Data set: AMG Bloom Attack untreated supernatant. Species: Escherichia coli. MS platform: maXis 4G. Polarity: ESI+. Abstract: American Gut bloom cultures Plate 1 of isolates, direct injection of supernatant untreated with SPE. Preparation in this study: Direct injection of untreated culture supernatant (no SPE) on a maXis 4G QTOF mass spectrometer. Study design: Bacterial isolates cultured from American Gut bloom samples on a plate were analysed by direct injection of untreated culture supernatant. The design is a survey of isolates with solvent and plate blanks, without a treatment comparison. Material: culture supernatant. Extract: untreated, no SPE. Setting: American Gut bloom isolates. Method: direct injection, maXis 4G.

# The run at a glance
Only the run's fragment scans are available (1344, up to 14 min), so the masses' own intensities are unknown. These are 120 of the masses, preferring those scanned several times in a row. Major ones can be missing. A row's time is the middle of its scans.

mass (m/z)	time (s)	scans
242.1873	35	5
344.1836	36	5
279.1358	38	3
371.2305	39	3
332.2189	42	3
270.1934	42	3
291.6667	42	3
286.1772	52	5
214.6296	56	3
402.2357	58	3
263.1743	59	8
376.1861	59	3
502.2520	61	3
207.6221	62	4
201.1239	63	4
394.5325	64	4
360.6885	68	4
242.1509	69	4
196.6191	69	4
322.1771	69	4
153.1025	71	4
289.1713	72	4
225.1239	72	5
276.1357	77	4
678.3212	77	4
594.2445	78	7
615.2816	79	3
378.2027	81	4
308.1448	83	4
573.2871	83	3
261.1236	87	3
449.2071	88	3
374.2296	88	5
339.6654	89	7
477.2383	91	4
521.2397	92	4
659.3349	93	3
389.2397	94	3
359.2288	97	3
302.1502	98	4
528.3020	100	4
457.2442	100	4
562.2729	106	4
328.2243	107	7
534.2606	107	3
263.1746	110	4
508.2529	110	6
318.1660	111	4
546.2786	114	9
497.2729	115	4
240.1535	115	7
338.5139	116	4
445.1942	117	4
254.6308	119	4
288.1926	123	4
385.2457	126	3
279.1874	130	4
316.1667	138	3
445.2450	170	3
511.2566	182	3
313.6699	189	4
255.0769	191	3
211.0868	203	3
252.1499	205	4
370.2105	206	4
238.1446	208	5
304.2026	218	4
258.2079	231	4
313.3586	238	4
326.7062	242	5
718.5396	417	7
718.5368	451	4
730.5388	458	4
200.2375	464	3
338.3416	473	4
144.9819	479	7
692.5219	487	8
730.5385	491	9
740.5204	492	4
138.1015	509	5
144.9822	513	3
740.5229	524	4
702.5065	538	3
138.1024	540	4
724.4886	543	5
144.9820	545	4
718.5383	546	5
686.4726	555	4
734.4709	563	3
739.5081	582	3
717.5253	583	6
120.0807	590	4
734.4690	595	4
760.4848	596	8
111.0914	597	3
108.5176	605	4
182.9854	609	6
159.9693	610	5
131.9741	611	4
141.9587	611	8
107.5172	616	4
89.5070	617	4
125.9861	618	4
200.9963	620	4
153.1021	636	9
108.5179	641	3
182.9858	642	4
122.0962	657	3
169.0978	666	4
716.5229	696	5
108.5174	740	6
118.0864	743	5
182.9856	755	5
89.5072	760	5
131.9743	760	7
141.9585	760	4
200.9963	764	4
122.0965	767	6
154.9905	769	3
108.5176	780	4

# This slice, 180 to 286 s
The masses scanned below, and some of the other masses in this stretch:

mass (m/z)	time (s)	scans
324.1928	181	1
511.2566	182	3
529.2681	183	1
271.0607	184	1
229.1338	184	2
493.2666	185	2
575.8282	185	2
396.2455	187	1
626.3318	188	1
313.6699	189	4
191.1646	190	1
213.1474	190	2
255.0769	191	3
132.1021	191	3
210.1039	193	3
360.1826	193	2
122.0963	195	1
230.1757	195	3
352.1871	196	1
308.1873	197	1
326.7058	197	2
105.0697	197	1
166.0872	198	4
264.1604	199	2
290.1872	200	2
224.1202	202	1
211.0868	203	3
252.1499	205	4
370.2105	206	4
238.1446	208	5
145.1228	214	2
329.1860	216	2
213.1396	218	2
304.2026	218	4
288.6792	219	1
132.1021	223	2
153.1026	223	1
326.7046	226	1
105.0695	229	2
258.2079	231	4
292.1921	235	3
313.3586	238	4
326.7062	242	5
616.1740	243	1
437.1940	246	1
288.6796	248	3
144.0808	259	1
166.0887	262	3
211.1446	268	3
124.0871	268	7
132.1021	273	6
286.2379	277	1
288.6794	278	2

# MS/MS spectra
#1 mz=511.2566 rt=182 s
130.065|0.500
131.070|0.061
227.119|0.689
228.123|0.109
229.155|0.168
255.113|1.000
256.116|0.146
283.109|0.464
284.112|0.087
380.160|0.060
C27H35N4O6+; most likely C27H34N4O6 as [M+H]+. No structure assigned.
Peak formulas, by exact mass: 130.065 C9H8N+ | 227.119 C14H15N2O+ | 229.155 C11H21N2O3+ | 255.113 C15H15N2O2+ | 283.109 C16H15N2O3+ | 380.160 C21H22N3O4+

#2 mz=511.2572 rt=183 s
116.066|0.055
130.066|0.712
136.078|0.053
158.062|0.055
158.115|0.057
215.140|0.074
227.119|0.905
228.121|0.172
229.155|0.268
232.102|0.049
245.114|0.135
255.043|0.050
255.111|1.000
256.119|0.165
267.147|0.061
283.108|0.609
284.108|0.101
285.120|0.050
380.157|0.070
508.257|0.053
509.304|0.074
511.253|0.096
C27H35N4O6+; most likely C27H34N4O6 as [M+H]+. No structure assigned.
Peak formulas, by exact mass: 130.066 C9H8N+ | 215.140 C10H19N2O3+ | 227.119 C14H15N2O+ | 229.155 C11H21N2O3+ | 245.114 C10H17N2O5+ | 255.111 C15H15N2O2+ | 256.119 C12H18NO5+ | 283.108 C16H15N2O3+ | 285.120 C11H17N4O5+ | 511.253 C27H35N4O6+ (precursor)

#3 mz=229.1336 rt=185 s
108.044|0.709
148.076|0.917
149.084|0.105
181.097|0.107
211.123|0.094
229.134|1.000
C14H17N2O+; most likely C14H16N2O as [M+H]+. No structure assigned.
Peak formulas, by exact mass: 108.044 C6H6NO+ | 148.076 C9H10NO+ (loss of C5H7N) | 149.084 C9H11NO+• | 211.123 C14H15N2+ (loss of H2O) | 229.134 C14H17N2O+ (precursor)

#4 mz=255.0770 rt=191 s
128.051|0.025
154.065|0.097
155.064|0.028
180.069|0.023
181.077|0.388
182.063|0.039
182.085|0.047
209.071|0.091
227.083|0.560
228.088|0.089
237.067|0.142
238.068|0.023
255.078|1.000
Composition C14H11N2O3+; not identified further.
Peak formulas, by exact mass: 154.065 C11H8N+ | 181.077 C12H9N2+ (loss of C2H2O3) | 209.071 C13H9N2O+ (loss of CH2O2) | 227.083 C13H11N2O2+ (loss of CO) | 237.067 C14H9N2O2+ (loss of H2O) | 255.078 C14H11N2O3+ (precursor)

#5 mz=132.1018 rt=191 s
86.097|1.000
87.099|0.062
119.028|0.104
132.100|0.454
C6H14NO2+; most likely C6H13NO2 as [M+H]+. No structure assigned. Likely class: Carboxylic acids and derivatives.
Possible structures for C6H13NO2 [M+H]+ (probability): Leucine, CC(C)CC(N)C(=O)O: 0.34 | none of these: 0.66
Peak formulas, by exact mass: 86.097 C5H12N+ (loss of CH2O2)

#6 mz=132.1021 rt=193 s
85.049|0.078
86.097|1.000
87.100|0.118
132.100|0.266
C6H14NO2+; most likely C6H13NO2 as [M+H]+. No structure assigned. Likely class: Carboxylic acids and derivatives.
Possible structures for C6H13NO2 [M+H]+ (probability): Leucine, CC(C)CC(N)C(=O)O: 0.34 | none of these: 0.66
Peak formulas, by exact mass: 86.097 C5H12N+ (loss of CH2O2)

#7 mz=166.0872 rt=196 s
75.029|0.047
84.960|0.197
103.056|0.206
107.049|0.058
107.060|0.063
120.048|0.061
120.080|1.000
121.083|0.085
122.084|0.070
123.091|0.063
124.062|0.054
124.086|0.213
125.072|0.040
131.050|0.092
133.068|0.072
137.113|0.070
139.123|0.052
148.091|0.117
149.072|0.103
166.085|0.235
C9H12NO2+; most likely C9H11NO2 as [M+H]+. No structure assigned.
Possible structures (probability): Phenylalanine, NC(Cc1ccccc1)C(=O)O as [M+H]+: 0.21 | Cinnamic acid, O=C(O)C=Cc1ccccc1 as [M+NH4]+: 0.05 | none of these: 0.74
Peak formulas, by exact mass: 107.049 C7H7O+ (loss of C2H5NO) | 120.080 C8H10N+ (loss of CH2O2) | 131.050 C9H7O+ (loss of H2O + NH3) | 166.085 C9H12NO2+ (precursor)

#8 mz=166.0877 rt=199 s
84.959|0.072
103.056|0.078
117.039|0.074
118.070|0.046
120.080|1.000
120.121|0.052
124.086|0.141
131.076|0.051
C9H12NO2+; most likely C9H11NO2 as [M+H]+. No structure assigned.
Possible structures (probability): Cinnamic acid, O=C(O)C=Cc1ccccc1 as [M+NH4]+: 0.15 | Phenylalanine, NC(Cc1ccccc1)C(=O)O as [M+H]+: 0.06 | none of these: 0.79
Peak formulas, by exact mass: 120.080 C8H10N+ (loss of CH2O2)

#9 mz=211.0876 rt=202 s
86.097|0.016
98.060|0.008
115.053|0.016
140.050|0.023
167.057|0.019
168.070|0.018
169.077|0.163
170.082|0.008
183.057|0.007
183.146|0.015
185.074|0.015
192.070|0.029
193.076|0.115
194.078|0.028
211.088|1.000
1-acetyl beta carboline, CC(=O)c1nccc2c1[nH]c1ccccc12; C13H10N2O, [M+H]+. No standard was run. Likely class: Harmala alkaloids.
Possible structures for C13H10N2O [M+H]+ (probability): 1-acetyl beta carboline, CC(=O)c1nccc2c1[nH]c1ccccc12: 0.94 | none of these: 0.06
Peak formulas, by exact mass: 115.053 C9H7+ (loss of C4H4N2O) | 140.050 C10H6N+ (loss of C3H5NO) | 169.077 C11H9N2+ (loss of C2H2O) | 193.076 C13H9N2+ (loss of H2O) | 211.088 C13H11N2O+ (precursor)

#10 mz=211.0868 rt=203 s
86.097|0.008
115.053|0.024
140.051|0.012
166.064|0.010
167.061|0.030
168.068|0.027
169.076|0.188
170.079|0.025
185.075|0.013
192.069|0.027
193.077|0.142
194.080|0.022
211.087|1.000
Neutral formula C13H10N2O ([M+H]+); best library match 1-acetyl beta carboline, SMILES O=C(C)c1nccc2c1[nH]c1ccccc12.
Peak formulas, by exact mass: 166.064 C12H8N+ (loss of CH3NO) | 167.061 C11H7N2+ (loss of C2H4O) | 169.076 C11H9N2+ (loss of C2H2O) | 192.069 C13H8N2+• | 193.077 C13H9N2+ (loss of H2O) | 211.087 C13H11N2O+ (precursor)

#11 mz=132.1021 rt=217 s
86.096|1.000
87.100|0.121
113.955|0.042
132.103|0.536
C6H14NO2+; most likely C6H13NO2 as [M+H]+. No structure assigned. Likely class: Carboxylic acids and derivatives.
Possible structures for C6H13NO2 [M+H]+ (probability): Leucine, CC(C)CC(N)C(=O)O: 0.35 | none of these: 0.65
Peak formulas, by exact mass: 86.096 C5H12N+ (loss of CH2O2) | 132.103 C6H14NO2+ (precursor)

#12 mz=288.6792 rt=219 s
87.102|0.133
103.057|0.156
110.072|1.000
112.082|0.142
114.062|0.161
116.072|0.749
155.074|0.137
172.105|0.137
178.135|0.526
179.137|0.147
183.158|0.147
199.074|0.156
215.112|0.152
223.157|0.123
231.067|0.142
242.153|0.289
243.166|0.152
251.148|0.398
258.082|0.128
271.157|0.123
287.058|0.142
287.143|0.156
Unassigned.

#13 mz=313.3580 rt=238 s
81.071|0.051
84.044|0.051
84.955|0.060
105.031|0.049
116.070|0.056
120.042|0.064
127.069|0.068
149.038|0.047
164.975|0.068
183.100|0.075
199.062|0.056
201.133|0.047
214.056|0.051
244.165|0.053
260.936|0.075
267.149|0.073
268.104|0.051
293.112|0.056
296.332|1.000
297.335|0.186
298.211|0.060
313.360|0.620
Composition C20H45N2+; not identified further. Likely class: Organonitrogen compounds.
Peak formulas, by exact mass: 81.071 C6H9+ | 296.332 C20H42N+ (loss of NH3) | 313.360 C20H45N2+ (precursor)

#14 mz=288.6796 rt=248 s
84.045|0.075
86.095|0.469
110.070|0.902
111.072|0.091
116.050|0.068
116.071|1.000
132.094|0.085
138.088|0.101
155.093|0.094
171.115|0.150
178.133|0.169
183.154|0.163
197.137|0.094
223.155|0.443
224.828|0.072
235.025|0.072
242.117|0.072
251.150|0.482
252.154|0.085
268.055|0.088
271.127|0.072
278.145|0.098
By mass alone: 84.045 C4H6NO+.

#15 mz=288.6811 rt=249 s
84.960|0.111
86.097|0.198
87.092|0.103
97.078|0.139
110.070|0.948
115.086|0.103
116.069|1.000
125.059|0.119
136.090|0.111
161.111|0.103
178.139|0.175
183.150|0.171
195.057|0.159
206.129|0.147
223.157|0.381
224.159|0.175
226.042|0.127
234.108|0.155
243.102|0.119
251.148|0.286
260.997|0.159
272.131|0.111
By mass alone: 87.092 C4H11N2+, 86.097 C5H12N+.

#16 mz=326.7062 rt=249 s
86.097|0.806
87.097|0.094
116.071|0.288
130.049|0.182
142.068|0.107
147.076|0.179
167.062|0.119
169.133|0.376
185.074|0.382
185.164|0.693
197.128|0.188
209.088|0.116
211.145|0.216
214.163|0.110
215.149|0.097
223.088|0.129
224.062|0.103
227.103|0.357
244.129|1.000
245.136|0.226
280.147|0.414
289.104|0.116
By mass alone: 116.071 C5H10NO2+, 86.097 C5H12N+.

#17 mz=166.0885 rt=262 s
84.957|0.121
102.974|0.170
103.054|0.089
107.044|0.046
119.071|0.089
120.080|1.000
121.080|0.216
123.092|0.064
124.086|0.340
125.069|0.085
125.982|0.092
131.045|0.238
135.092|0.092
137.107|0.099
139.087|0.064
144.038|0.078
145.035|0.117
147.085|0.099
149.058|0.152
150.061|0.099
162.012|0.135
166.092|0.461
Unassigned.

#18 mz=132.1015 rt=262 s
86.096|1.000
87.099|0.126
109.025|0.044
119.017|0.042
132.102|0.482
Tentatively Leucine, CC(C)CC(N)C(=O)O or a related isomer (C6H13NO2, [M+H]+). Likely class: Carboxylic acids and derivatives. This scan alone may not settle the call.
Peak formulas, by exact mass: 86.096 C5H12N+ (loss of CH2O2) | 132.102 C6H14NO2+ (precursor)

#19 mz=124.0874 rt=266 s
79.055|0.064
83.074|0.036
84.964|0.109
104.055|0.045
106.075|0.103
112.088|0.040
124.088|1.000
Composition C6H10N3+; not identified further. This scan alone may not settle the call.

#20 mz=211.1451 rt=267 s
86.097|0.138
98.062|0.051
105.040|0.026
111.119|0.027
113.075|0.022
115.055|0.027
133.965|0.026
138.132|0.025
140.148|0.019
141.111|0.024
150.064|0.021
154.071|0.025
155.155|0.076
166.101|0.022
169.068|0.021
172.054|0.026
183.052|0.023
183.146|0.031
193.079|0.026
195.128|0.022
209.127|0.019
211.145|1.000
C11H19N2O2+; most likely C11H18N2O2 as [M+H]+. No structure assigned.

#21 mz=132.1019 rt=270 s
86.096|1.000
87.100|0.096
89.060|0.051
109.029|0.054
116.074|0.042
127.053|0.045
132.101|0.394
C6H14NO2+; most likely C6H13NO2 as [M+H]+. No structure assigned.
Possible structures for C6H13NO2 [M+H]+ (probability): Leucine, CC(C)CC(N)C(=O)O: 0.22 | Isoleucine, CCC(C)C(N)C(=O)O: 0.09 | none of these: 0.69
Peak formulas, by exact mass: 86.096 C5H12N+ (loss of CH2O2) | 89.060 C4H9O2+ (loss of C2H5N) | 132.101 C6H14NO2+ (precursor)

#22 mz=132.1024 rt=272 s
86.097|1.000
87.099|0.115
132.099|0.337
C6H14NO2+; most likely C6H13NO2 as [M+H]+. No structure assigned. Likely class: Carboxylic acids and derivatives.
Possible structures for C6H13NO2 [M+H]+ (probability): Leucine, CC(C)CC(N)C(=O)O: 0.28 | Isoleucine, CCC(C)C(N)C(=O)O: 0.08 | none of these: 0.64
Peak formulas, by exact mass: 86.097 C5H12N+ (loss of CH2O2)

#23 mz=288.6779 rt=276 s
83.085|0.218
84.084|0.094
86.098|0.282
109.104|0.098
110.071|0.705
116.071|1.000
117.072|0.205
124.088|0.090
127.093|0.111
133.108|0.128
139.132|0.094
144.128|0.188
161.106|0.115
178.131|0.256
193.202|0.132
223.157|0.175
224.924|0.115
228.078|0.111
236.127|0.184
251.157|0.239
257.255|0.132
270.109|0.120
By mass alone: 83.085 C6H11+.

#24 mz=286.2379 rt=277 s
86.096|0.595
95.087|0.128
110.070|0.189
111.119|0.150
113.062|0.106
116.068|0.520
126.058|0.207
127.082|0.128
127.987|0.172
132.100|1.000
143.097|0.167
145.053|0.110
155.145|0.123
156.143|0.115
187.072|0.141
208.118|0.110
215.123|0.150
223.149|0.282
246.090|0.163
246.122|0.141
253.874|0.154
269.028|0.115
Ion formula probably C16H32NO3+. Much of the strong signal is not assigned to this ion.

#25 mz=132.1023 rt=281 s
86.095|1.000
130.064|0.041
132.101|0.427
Tentatively Leucine, CC(C)CC(N)C(=O)O or a related isomer (C6H13NO2, [M+H]+). Likely class: Carboxylic acids and derivatives. This scan alone may not settle the call.
Peak formulas, by exact mass: 86.095 C5H12N+ (loss of CH2O2) | 132.101 C6H14NO2+ (precursor)

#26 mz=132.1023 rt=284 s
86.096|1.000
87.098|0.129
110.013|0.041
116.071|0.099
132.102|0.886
C6H14NO2+; most likely C6H13NO2 as [M+H]+. No structure assigned. Likely class: Carboxylic acids and derivatives.
Possible structures for C6H13NO2 [M+H]+ (probability): Leucine, CC(C)CC(N)C(=O)O: 0.34 | Isoleucine, CCC(C)C(N)C(=O)O: 0.05 | none of these: 0.61
Peak formulas, by exact mass: 86.096 C5H12N+ (loss of CH2O2) | 116.071 C5H10NO2+ (loss of CH4) | 132.102 C6H14NO2+ (precursor)

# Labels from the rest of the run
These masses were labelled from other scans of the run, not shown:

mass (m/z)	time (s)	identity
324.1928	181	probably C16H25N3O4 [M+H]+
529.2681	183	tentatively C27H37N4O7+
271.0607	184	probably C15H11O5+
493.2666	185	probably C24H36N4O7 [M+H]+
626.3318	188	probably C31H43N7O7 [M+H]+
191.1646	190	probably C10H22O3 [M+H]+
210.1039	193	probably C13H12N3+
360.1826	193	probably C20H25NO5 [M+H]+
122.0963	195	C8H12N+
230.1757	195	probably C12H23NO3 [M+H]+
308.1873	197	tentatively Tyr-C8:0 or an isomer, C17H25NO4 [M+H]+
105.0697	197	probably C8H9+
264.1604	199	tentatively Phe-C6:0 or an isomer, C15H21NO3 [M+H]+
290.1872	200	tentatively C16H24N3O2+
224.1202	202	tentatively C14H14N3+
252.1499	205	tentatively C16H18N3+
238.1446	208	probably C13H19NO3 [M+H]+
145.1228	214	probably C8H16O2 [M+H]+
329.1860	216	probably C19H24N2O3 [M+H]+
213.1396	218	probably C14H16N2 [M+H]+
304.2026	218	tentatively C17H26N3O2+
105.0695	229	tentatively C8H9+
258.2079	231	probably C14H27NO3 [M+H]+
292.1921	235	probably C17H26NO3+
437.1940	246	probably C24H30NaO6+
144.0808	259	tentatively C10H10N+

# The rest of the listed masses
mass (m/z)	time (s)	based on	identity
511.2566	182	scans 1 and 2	probably C27H34N4O6 [M+H]+
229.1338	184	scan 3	probably C14H16N2O [M+H]+
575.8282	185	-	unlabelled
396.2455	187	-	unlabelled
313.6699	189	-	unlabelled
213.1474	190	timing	probably [M+Na]+ of the molecule that gives 191.1646 (C10H22O3)
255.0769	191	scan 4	C14H11N2O3+
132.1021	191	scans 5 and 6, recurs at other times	probably C6H13NO2 [M+H]+ (perhaps background, or a peak's tail)
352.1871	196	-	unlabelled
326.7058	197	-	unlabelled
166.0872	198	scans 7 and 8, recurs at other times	probably C9H11NO2 [M+H]+ (perhaps background, or a peak's tail)
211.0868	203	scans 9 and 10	1-acetyl beta carboline, C13H10N2O [M+H]+
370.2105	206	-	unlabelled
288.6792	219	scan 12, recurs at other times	unlabelled (perhaps background, or a peak's tail)
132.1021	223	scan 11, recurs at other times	probably C6H13NO2 [M+H]+ (perhaps background, or a peak's tail)
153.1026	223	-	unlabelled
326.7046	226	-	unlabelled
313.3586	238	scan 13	C20H45N2+
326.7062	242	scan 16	unlabelled
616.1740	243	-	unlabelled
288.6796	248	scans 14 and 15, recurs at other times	unlabelled (perhaps background, or a peak's tail)
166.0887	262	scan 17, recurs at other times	unlabelled (perhaps background, or a peak's tail)
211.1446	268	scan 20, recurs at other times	probably C11H18N2O2 [M+H]+ (perhaps background, or a peak's tail)
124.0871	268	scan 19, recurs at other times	probably C6H10N3+ (perhaps background, or a peak's tail)
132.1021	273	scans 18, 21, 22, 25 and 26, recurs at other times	tentatively Leucine or an isomer, C6H13NO2 [M+H]+ (perhaps background, or a peak's tail)
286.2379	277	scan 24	tentatively C16H32NO3+ (the spectrum may be mixed)
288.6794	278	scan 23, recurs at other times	unlabelled (perhaps background, or a peak's tail)

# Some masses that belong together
- At 190 s, 2 masses probably come from one molecule, C10H22O3: 191.1646 [M+H]+ and 213.1474 [M+Na]+.